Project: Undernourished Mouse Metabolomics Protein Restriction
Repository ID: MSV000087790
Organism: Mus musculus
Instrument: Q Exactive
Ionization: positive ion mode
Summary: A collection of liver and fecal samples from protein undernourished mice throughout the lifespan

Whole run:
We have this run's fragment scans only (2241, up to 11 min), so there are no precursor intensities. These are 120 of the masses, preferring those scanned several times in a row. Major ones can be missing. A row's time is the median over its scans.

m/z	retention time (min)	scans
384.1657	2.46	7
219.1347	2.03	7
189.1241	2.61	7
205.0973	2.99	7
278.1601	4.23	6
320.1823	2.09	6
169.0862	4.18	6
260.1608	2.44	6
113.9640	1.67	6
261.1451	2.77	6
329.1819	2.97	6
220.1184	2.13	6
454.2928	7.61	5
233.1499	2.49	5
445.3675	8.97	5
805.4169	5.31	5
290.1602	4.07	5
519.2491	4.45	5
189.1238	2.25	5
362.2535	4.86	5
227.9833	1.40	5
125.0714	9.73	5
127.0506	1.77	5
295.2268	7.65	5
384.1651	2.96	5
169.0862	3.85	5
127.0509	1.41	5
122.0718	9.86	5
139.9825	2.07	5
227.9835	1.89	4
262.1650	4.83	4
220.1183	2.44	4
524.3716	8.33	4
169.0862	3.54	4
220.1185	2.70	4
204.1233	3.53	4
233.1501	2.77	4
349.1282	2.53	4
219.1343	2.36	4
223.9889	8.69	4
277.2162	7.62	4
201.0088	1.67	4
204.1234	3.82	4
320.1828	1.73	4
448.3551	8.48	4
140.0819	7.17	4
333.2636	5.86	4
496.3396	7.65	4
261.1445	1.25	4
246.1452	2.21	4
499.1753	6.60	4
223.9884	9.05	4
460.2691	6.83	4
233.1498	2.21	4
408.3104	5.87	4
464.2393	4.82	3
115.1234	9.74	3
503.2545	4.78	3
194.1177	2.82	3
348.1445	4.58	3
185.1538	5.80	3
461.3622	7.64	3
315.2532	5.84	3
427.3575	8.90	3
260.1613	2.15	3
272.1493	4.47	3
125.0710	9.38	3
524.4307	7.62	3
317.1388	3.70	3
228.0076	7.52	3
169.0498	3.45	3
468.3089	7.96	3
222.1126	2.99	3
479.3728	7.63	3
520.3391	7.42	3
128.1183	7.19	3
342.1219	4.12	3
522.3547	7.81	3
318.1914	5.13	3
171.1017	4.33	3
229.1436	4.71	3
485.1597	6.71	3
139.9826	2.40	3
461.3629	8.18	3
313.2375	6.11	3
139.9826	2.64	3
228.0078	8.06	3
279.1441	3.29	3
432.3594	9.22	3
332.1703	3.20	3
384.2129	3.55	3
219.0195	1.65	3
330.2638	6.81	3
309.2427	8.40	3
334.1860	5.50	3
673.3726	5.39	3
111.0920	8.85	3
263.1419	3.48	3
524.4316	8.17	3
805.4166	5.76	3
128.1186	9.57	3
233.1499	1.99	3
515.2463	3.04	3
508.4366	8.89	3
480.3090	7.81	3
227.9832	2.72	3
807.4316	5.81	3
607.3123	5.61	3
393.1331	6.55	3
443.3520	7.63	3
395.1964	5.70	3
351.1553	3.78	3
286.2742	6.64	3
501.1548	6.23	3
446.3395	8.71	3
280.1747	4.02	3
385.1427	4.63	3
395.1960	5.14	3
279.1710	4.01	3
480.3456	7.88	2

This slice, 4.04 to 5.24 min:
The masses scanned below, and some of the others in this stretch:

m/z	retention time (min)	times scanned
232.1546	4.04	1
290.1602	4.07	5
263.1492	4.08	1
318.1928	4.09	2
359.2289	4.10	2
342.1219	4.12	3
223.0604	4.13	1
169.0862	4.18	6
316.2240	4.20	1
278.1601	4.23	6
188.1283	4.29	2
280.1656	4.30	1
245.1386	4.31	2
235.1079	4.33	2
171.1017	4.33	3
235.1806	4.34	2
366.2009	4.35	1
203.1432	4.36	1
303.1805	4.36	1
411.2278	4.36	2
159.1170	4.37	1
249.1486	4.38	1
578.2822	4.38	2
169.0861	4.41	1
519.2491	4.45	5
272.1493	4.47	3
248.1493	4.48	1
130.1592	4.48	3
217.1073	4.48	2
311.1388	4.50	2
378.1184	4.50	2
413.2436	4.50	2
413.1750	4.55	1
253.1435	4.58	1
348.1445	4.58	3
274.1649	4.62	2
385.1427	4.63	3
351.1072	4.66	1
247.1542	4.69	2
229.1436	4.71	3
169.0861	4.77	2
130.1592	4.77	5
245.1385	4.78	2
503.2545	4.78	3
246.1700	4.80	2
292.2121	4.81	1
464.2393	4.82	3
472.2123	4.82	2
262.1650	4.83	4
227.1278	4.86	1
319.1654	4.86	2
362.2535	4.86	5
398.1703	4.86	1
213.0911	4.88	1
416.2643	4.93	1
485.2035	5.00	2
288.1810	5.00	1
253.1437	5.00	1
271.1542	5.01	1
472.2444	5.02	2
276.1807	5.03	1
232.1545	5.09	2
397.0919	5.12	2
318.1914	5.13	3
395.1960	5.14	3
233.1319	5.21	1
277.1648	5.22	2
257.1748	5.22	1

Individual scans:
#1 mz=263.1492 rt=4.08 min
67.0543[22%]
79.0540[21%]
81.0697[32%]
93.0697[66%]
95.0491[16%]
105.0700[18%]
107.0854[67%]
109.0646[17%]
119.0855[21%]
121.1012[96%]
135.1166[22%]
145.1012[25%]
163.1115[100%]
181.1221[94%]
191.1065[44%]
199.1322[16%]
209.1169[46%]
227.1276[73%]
Likely formula C12H22O6 ([M+H]+, ion C12H23O6+).
Fragment ions: 227.1276 C12H19O4+ | 209.1169 C12H17O3+ | 199.1322 C11H19O3+ | 191.1065 C12H15O2+ | 181.1221 C11H17O2+ | 163.1115 C11H15O+ | 145.1012 C11H13+ | 135.1166 C10H15+ | 121.1012 C9H13+ | 119.0855 C9H11+ | 109.0646 C7H9O+ | 107.0854 C8H11+ | 105.0700 C8H9+ | 95.0491 C6H7O+ | 93.0697 C7H9+ | 81.0697 C6H9+ | 79.0540 C6H7+ | 67.0543 C5H7+

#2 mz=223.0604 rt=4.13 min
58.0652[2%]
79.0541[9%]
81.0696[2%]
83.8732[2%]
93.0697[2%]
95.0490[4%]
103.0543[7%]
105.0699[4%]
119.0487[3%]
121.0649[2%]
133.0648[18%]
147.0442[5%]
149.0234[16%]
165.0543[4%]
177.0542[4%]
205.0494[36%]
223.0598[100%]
Likely formula C11H10O5 ([M+H]+, ion C11H11O5+).
Fragment ions: 223.0598 C11H11O5+ precursor | 205.0494 C11H9O4+ | 177.0542 C10H9O3+ | 165.0543 C9H9O3+ | 149.0234 C8H5O3+ | 147.0442 C9H7O2+ | 133.0648 C9H9O+ | 121.0649 C8H9O+ | 119.0487 C8H7O+ | 105.0699 C8H9+ | 103.0543 C8H7+ | 95.0490 C6H7O+ | 93.0697 C7H9+ | 79.0541 C6H7+

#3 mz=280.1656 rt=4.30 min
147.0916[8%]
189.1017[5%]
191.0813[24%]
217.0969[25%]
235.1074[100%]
Ion formula probably C14H22N3O3+.
Fragment ions: 235.1074 C12H15N2O3+ | 217.0969 C12H13N2O2+ | 191.0813 C10H11N2O2+ | 189.1017 C11H13N2O+ | 147.0916 C9H11N2+

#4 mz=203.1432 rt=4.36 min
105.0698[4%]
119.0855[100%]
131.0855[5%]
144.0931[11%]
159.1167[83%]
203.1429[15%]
Ion formula C14H19O+; adduct and structure open.
Fragment ions: 203.1429 C14H19O+ precursor | 159.1167 C12H15+ | 144.0931 C11H12+• | 131.0855 C10H11+ | 119.0855 C9H11+ | 105.0698 C8H9+

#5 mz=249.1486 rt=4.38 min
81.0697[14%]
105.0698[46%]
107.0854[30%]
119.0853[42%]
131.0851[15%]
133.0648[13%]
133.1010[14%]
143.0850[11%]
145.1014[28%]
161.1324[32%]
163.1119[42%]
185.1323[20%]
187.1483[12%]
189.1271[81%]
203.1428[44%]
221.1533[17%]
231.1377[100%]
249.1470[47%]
Ion formula C15H21O3+; adduct and structure open.
Fragment ions: 249.1470 C15H21O3+ precursor | 231.1377 C15H19O2+ | 221.1533 C14H21O2+ | 203.1428 C14H19O+ | 189.1271 C13H17O+ | 187.1483 C14H19+ | 185.1323 C14H17+ | 163.1119 C11H15O+ | 161.1324 C12H17+ | 145.1014 C11H13+ | 143.0850 C11H11+ | 133.1010 C10H13+ | 133.0648 C9H9O+ | 131.0851 C10H11+ | 119.0853 C9H11+ | 107.0854 C8H11+ | 105.0698 C8H9+ | 81.0697 C6H9+

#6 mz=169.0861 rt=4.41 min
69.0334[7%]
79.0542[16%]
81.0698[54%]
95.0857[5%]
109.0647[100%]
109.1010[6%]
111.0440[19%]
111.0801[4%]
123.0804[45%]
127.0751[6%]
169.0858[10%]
Ion formula C9H13O3+; adduct and structure open.
Fragment ions: 169.0858 C9H13O3+ precursor | 127.0751 C7H11O2+ | 123.0804 C8H11O+ | 111.0801 C7H11O+ | 111.0440 C6H7O2+ | 109.0647 C7H9O+ | 95.0857 C7H11+ | 81.0698 C6H9+ | 79.0542 C6H7+ | 69.0334 C4H5O+

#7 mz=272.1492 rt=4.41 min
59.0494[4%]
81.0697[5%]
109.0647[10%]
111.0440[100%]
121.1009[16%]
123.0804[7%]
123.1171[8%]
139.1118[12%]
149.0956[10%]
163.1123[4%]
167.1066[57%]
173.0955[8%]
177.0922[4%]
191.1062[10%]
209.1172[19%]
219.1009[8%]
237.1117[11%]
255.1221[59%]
Likely formula C13H18O5 ([M+NH4]+, ion C13H22NO5+).
Fragment ions: 255.1221 C13H19O5+ | 237.1117 C13H17O4+ | 219.1009 C13H15O3+ | 209.1172 C12H17O3+ | 191.1062 C12H15O2+ | 173.0955 C12H13O+ | 167.1066 C10H15O2+ | 163.1123 C11H15O+ | 149.0956 C10H13O+ | 139.1118 C9H15O+ | 123.1171 C9H15+ | 123.0804 C8H11O+ | 121.1009 C9H13+ | 111.0440 C6H7O2+ | 109.0647 C7H9O+ | 81.0697 C6H9+ | 59.0494 C3H7O+

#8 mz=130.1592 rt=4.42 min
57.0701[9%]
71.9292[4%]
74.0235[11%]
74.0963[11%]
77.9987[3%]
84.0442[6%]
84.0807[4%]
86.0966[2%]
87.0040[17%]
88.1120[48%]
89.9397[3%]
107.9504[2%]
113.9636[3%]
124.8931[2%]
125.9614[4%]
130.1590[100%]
Ion formula C8H20N+; adduct and structure open. Likely class: Organonitrogen compounds.
Fragment ions: 130.1590 C8H20N+ precursor | 88.1120 C5H14N+ | 86.0966 C5H12N+ | 74.0963 C4H12N+ | 57.0701 C4H9+

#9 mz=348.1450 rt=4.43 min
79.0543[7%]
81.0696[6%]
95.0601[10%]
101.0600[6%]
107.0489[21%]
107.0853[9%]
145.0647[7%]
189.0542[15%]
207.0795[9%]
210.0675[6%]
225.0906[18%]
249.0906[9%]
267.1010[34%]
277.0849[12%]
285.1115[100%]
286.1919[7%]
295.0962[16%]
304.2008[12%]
Ion formula probably C18H22NO6+.
Fragment ions: 295.0962 C18H15O4+ | 285.1115 C17H17O4+ | 277.0849 C18H13O3+ | 267.1010 C17H15O3+ | 249.0906 C17H13O2+ | 225.0906 C15H13O2+ | 207.0795 C15H11O+ | 189.0542 C11H9O3+ | 145.0647 C10H9O+ | 107.0853 C8H11+ | 107.0489 C7H7O+ | 101.0600 C5H9O2+ | 81.0696 C6H9+ | 79.0543 C6H7+

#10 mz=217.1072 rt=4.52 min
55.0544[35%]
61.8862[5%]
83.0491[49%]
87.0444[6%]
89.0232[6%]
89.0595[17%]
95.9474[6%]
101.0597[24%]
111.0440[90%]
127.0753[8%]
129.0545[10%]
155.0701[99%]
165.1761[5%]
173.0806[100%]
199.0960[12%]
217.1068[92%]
Ion formula C10H17O5+; adduct and structure open.
Fragment ions: 217.1068 C10H17O5+ precursor | 199.0960 C10H15O4+ | 173.0806 C8H13O4+ | 155.0701 C8H11O3+ | 129.0545 C6H9O3+ | 127.0753 C7H11O2+ | 111.0440 C6H7O2+ | 101.0597 C5H9O2+ | 89.0595 C4H9O2+ | 89.0232 C3H5O3+ | 87.0444 C4H7O2+ | 83.0491 C5H7O+ | 55.0544 C4H7+

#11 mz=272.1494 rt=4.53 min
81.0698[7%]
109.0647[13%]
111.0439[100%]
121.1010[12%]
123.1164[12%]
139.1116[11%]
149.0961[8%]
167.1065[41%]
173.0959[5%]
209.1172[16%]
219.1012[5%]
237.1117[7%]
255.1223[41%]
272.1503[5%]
Likely formula C13H18O5 ([M+NH4]+, ion C13H22NO5+).
Fragment ions: 272.1503 C13H22NO5+ precursor | 255.1223 C13H19O5+ | 237.1117 C13H17O4+ | 219.1012 C13H15O3+ | 209.1172 C12H17O3+ | 173.0959 C12H13O+ | 167.1065 C10H15O2+ | 149.0961 C10H13O+ | 139.1116 C9H15O+ | 123.1164 C9H15+ | 121.1010 C9H13+ | 111.0439 C6H7O2+ | 109.0647 C7H9O+ | 81.0698 C6H9+

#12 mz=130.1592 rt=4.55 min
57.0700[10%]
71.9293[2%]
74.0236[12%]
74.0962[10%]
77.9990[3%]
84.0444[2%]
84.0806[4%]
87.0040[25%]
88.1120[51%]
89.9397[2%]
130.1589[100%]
Ion formula C8H20N+; adduct and structure open. Likely class: Organonitrogen compounds.
Fragment ions: 130.1589 C8H20N+ precursor | 88.1120 C5H14N+ | 74.0962 C4H12N+ | 57.0700 C4H9+

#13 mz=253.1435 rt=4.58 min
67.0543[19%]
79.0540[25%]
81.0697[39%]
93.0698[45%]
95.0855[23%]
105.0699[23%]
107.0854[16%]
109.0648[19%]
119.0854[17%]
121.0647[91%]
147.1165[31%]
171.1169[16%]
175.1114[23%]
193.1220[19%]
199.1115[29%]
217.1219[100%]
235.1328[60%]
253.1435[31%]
Ion formula C14H21O4+; adduct and structure open.
Fragment ions: 253.1435 C14H21O4+ precursor | 235.1328 C14H19O3+ | 217.1219 C14H17O2+ | 199.1115 C14H15O+ | 193.1220 C12H17O2+ | 175.1114 C12H15O+ | 171.1169 C13H15+ | 147.1165 C11H15+ | 121.0647 C8H9O+ | 119.0854 C9H11+ | 109.0648 C7H9O+ | 107.0854 C8H11+ | 105.0699 C8H9+ | 95.0855 C7H11+ | 93.0698 C7H9+ | 81.0697 C6H9+ | 79.0540 C6H7+ | 67.0543 C5H7+

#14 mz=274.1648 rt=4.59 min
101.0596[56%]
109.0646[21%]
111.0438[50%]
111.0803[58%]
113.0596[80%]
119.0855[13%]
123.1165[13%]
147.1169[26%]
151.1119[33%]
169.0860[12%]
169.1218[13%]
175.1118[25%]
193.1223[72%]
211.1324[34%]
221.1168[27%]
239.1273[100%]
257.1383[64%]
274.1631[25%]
Likely formula C13H20O5 ([M+NH4]+, ion C13H24NO5+).
Candidates for C13H20O5 [M+NH4]+, with the chance of each: CC1CC(C)(C2OC(=O)C(C)C(O)C2C)OC1=O, p=0.37 | CC(=O)C1(C)CC2(O)CC(C)(C(C)=O)OC2(C)O1, p=0.08 | none of these, p=0.55
Fragment ions: 274.1631 C13H24NO5+ precursor | 257.1383 C13H21O5+ | 239.1273 C13H19O4+ | 221.1168 C13H17O3+ | 211.1324 C12H19O3+ | 193.1223 C12H17O2+ | 175.1118 C12H15O+ | 169.1218 C10H17O2+ | 169.0860 C9H13O3+ | 151.1119 C10H15O+ | 147.1169 C11H15+ | 123.1165 C9H15+ | 119.0855 C9H11+ | 113.0596 C6H9O2+ | 111.0803 C7H11O+ | 111.0438 C6H7O2+ | 109.0646 C7H9O+ | 101.0596 C5H9O2+

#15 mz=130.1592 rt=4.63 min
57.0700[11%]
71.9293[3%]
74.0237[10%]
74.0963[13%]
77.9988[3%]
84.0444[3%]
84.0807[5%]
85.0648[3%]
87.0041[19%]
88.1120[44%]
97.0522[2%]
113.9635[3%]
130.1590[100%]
Ion formula C8H20N+; adduct and structure open. Likely class: Organonitrogen compounds.
Fragment ions: 130.1590 C8H20N+ precursor | 88.1120 C5H14N+ | 74.0963 C4H12N+ | 57.0700 C4H9+

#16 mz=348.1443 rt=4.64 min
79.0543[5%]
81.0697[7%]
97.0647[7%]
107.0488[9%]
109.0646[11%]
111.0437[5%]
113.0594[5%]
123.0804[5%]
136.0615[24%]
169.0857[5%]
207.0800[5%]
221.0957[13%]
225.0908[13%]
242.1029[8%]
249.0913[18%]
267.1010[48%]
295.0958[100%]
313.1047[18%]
Likely formula C18H18O6 ([M+NH4]+, ion C18H22NO6+).
Candidates for C18H18O6 [M+NH4]+, with the chance of each: O=C(O)CCc1ccc(O)c(-c2cc(CCC(=O)O)ccc2O)c1, p=0.09 | 2,2-bis(3-hydroxyphenyl)hexanedioic acid, O=C(O)CCCC(C(=O)O)(c1cccc(O)c1)c1cccc(O)c1, p=0.04 | O=C(O)CCc1cccc(O)c1-c1c(O)cccc1CCC(=O)O (in silico), p=0.03 | none of these, p=0.84
Fragment ions: 295.0958 C18H15O4+ | 267.1010 C17H15O3+ | 249.0913 C17H13O2+ | 242.1029 C11H16NO5+ | 225.0908 C15H13O2+ | 221.0957 C16H13O+ | 207.0800 C15H11O+ | 169.0857 C9H13O3+ | 123.0804 C8H11O+ | 113.0594 C6H9O2+ | 111.0437 C6H7O2+ | 109.0646 C7H9O+ | 107.0488 C7H7O+ | 97.0647 C6H9O+ | 81.0697 C6H9+ | 79.0543 C6H7+

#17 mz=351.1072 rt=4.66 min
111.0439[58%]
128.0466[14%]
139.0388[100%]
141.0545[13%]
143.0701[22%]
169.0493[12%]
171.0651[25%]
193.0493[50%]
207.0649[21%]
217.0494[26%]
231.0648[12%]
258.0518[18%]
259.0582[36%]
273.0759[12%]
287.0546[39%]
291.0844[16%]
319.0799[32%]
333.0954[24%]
Ion formula C17H19O8+; adduct and structure open.
Fragment ions: 333.0954 C17H17O7+ | 319.0799 C16H15O7+ | 287.0546 C15H11O6+ | 273.0759 C15H13O5+ | 258.0518 C14H10O5+• | 231.0648 C13H11O4+ | 217.0494 C12H9O4+ | 207.0649 C11H11O4+ | 193.0493 C10H9O4+ | 171.0651 C8H11O4+ | 169.0493 C8H9O4+ | 143.0701 C7H11O3+ | 141.0545 C7H9O3+ | 139.0388 C7H7O3+ | 111.0439 C6H7O2+

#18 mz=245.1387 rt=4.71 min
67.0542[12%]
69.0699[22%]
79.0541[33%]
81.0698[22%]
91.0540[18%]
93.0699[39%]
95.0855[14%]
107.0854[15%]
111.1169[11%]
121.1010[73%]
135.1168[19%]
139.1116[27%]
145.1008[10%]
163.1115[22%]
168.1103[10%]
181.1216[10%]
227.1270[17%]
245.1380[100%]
Ion formula C12H21O5+; adduct and structure open.
Fragment ions: 245.1380 C12H21O5+ precursor | 227.1270 C12H19O4+ | 181.1216 C11H17O2+ | 163.1115 C11H15O+ | 145.1008 C11H13+ | 139.1116 C9H15O+ | 135.1168 C10H15+ | 121.1010 C9H13+ | 111.1169 C8H15+ | 107.0854 C8H11+ | 95.0855 C7H11+ | 93.0699 C7H9+ | 91.0540 C7H7+ | 81.0698 C6H9+ | 79.0541 C6H7+ | 69.0699 C5H9+ | 67.0542 C5H7+

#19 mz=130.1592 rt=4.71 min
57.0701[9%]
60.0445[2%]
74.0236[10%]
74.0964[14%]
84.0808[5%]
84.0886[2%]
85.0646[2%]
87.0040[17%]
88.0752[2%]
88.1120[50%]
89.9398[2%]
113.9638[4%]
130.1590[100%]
Ion formula C8H20N+; adduct and structure open. Likely class: Organonitrogen compounds.
Fragment ions: 130.1590 C8H20N+ precursor | 88.1120 C5H14N+ | 74.0964 C4H12N+ | 57.0701 C4H9+

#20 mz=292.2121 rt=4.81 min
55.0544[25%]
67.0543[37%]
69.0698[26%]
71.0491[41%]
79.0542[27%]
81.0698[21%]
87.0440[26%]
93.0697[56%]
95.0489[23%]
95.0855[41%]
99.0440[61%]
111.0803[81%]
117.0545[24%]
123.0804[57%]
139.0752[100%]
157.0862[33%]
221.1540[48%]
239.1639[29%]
Likely formula C14H26O5 ([M+NH4]+, ion C14H30NO5+).
Candidates for C14H26O5 [M+NH4]+, with the chance of each: CCCCCC(O)C1CC(O)C(CCCC(=O)O)O1, p=0.14 | none of these, p=0.86
Fragment ions: 239.1639 C14H23O3+ | 221.1540 C14H21O2+ | 157.0862 C8H13O3+ | 139.0752 C8H11O2+ | 123.0804 C8H11O+ | 117.0545 C5H9O3+ | 111.0803 C7H11O+ | 99.0440 C5H7O2+ | 95.0855 C7H11+ | 95.0489 C6H7O+ | 93.0697 C7H9+ | 87.0440 C4H7O2+ | 81.0698 C6H9+ | 79.0542 C6H7+ | 71.0491 C4H7O+ | 69.0698 C5H9+ | 67.0543 C5H7+ | 55.0544 C4H7+

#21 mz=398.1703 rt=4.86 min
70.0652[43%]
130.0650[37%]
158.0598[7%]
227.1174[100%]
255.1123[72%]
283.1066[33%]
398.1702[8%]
Likely formula C21H23N3O5 ([M+H]+, ion C21H24N3O5+). Likely class: Carboxylic acids and derivatives.
Fragment ions: 398.1702 C21H24N3O5+ precursor | 283.1066 C16H15N2O3+ | 255.1123 C15H15N2O2+ | 227.1174 C14H15N2O+ | 158.0598 C10H8NO+ | 130.0650 C9H8N+ | 70.0652 C4H8N+

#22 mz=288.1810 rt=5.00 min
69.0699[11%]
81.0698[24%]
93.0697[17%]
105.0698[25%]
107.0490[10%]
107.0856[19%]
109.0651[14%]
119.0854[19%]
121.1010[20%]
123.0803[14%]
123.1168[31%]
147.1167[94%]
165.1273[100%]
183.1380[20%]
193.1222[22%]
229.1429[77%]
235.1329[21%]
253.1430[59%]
Likely formula C14H22O5 ([M+NH4]+, ion C14H26NO5+).
Fragment ions: 253.1430 C14H21O4+ | 235.1329 C14H19O3+ | 229.1429 C12H21O4+ | 193.1222 C12H17O2+ | 183.1380 C11H19O2+ | 165.1273 C11H17O+ | 147.1167 C11H15+ | 123.1168 C9H15+ | 123.0803 C8H11O+ | 121.1010 C9H13+ | 119.0854 C9H11+ | 109.0651 C7H9O+ | 107.0856 C8H11+ | 107.0490 C7H7O+ | 105.0698 C8H9+ | 93.0697 C7H9+ | 81.0698 C6H9+ | 69.0699 C5H9+

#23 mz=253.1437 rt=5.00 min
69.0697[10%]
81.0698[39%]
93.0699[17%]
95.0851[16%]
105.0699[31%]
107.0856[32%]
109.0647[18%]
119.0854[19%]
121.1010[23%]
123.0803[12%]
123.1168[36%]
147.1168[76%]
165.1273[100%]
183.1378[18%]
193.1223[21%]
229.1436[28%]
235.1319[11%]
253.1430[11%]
Appears at about the same time as scan 22, and the two masses fit one molecule, C14H22O5, as [M+NH4]+ there and [M+H-H2O]+ here. So this ion is probably C14H21O4+.
Fragment ions: 253.1430 C14H21O4+ precursor | 235.1319 C14H19O3+ | 193.1223 C12H17O2+ | 183.1378 C11H19O2+ | 165.1273 C11H17O+ | 147.1168 C11H15+ | 123.1168 C9H15+ | 123.0803 C8H11O+ | 121.1010 C9H13+ | 119.0854 C9H11+ | 109.0647 C7H9O+ | 107.0856 C8H11+ | 105.0699 C8H9+ | 95.0851 C7H11+ | 93.0699 C7H9+ | 81.0698 C6H9+ | 69.0697 C5H9+

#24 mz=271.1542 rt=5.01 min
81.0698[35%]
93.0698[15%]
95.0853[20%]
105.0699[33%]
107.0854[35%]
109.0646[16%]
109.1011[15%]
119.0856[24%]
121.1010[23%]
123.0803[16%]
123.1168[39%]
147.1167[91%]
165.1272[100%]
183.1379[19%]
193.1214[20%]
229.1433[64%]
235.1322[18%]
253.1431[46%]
Comes out with scan 22, and the two masses fit one molecule, C14H22O5, as [M+NH4]+ there and [M+H]+ here. The ion is then C14H23O5+.
Fragment ions: 253.1431 C14H21O4+ | 235.1322 C14H19O3+ | 229.1433 C12H21O4+ | 193.1214 C12H17O2+ | 183.1379 C11H19O2+ | 165.1272 C11H17O+ | 147.1167 C11H15+ | 123.1168 C9H15+ | 123.0803 C8H11O+ | 121.1010 C9H13+ | 119.0856 C9H11+ | 109.1011 C8H13+ | 109.0646 C7H9O+ | 107.0854 C8H11+ | 105.0699 C8H9+ | 95.0853 C7H11+ | 93.0698 C7H9+ | 81.0698 C6H9+

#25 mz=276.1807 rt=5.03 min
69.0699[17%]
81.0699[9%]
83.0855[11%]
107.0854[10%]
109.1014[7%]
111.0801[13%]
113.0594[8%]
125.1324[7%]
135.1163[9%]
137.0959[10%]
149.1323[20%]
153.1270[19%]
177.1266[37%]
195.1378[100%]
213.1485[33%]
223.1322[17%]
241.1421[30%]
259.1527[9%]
Ion formula C13H26NO5+; adduct and structure open.
Fragment ions: 259.1527 C13H23O5+ | 223.1322 C13H19O3+ | 213.1485 C12H21O3+ | 195.1378 C12H19O2+ | 177.1266 C12H17O+ | 153.1270 C10H17O+ | 149.1323 C11H17+ | 137.0959 C9H13O+ | 135.1163 C10H15+ | 125.1324 C9H17+ | 113.0594 C6H9O2+ | 111.0801 C7H11O+ | 109.1014 C8H13+ | 107.0854 C8H11+ | 83.0855 C6H11+ | 81.0699 C6H9+ | 69.0699 C5H9+

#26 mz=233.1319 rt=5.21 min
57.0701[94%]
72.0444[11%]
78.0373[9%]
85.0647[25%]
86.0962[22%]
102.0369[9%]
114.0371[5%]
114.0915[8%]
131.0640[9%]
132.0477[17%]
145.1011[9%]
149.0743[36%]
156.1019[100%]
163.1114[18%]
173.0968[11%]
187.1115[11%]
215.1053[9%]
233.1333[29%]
Likely formula C10H20N2O2S ([M+H]+, ion C10H21N2O2S+). Likely class: Carboxylic acids and derivatives.
Candidates for C10H20N2O2S [M+H]+, with the chance of each: CCC(C)C(=O)NCCC(=O)NCCS (in silico), p=0.15 | none of these, p=0.85
Fragment ions: 233.1333 C10H21N2O2S+ precursor | 156.1019 C8H14NO2+ | 149.0743 C5H13N2OS+ | 132.0477 C5H10NOS+ | 131.0640 C5H11N2S+ | 114.0915 C6H12NO+ | 114.0371 C5H8NS+ | 102.0369 C4H8NS+ | 86.0962 C5H12N+ | 85.0647 C5H9O+ | 78.0373 C2H8NS+ | 72.0444 C3H6NO+ | 57.0701 C4H9+

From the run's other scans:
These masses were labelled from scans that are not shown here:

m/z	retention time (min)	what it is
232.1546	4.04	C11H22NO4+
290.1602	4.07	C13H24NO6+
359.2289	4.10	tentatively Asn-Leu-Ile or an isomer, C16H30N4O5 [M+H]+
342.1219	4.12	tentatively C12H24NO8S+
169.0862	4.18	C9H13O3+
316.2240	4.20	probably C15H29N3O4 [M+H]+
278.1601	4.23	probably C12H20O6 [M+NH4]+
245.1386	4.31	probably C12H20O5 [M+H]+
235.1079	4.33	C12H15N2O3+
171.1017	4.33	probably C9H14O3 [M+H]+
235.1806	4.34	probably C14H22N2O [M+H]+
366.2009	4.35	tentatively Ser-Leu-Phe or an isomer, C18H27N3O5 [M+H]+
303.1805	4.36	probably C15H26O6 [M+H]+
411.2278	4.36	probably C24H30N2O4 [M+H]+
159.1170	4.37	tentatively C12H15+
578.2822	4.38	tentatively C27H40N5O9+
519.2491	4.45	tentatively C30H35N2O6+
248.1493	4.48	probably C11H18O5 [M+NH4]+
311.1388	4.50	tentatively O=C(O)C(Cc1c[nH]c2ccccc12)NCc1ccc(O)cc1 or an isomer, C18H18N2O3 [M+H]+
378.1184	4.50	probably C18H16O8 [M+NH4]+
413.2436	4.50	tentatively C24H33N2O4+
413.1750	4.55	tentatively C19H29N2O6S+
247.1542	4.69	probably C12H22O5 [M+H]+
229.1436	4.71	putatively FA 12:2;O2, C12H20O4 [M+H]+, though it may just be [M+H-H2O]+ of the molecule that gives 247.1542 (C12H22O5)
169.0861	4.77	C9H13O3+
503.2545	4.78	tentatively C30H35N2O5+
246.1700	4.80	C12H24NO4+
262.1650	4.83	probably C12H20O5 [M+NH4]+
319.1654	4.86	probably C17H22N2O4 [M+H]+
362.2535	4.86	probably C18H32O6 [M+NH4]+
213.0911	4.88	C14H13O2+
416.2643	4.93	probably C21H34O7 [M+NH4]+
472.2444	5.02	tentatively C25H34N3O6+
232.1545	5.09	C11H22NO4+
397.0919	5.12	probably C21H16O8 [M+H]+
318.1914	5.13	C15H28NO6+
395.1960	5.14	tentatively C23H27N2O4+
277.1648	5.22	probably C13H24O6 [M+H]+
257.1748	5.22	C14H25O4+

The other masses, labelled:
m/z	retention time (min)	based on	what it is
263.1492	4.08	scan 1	probably C12H22O6 [M+H]+
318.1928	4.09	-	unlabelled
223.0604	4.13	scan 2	probably C11H10O5 [M+H]+
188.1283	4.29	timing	probably [M+NH4]+ of the molecule that gives 171.1017 (C9H14O3)
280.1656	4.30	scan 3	tentatively C14H22N3O3+
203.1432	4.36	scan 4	C14H19O+
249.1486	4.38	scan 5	C15H21O3+
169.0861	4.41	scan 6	C9H13O3+
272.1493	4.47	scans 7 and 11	probably C13H18O5 [M+NH4]+
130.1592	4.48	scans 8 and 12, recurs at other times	C8H20N+ (perhaps background, or a peak's tail)
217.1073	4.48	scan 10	C10H17O5+
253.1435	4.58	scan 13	C14H21O4+
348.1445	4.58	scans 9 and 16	probably C18H18O6 [M+NH4]+
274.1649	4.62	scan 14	probably C13H20O5 [M+NH4]+
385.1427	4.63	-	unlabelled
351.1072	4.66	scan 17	C17H19O8+
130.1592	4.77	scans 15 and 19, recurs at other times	C8H20N+ (perhaps background, or a peak's tail)
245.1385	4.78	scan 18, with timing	probably [M+H]+ of the molecule that gives 262.1650 (C12H20O5)
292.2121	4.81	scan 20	probably C14H26O5 [M+NH4]+
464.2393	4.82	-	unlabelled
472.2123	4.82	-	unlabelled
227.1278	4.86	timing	probably [M+H-H2O]+ of the molecule that gives 262.1650 (C12H20O5)
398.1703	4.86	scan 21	probably C21H23N3O5 [M+H]+
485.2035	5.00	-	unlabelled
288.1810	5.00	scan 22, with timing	probably [M+NH4]+ of the molecule that gives 271.1542 (C14H22O5)
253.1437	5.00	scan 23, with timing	probably [M+H-H2O]+ of the molecule that gives 271.1542 (C14H22O5)
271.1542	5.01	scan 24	probably C14H22O5 [M+H]+
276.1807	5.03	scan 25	C13H26NO5+
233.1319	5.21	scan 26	probably C10H20N2O2S [M+H]+

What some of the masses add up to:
- At 4.33 min, 2 masses probably come from one molecule, C9H14O3: 171.1017 [M+H]+ and 188.1283 [M+NH4]+.
- At 4.83 min, 3 masses probably come from one molecule, C12H20O5: 262.1650 [M+NH4]+, 245.1385 [M+H]+ and 227.1278 [M+H-H2O]+.
- At 5.01 min, 3 masses probably come from one molecule, C14H22O5: 271.1542 [M+H]+, 288.1810 [M+NH4]+ and 253.1437 [M+H-H2O]+.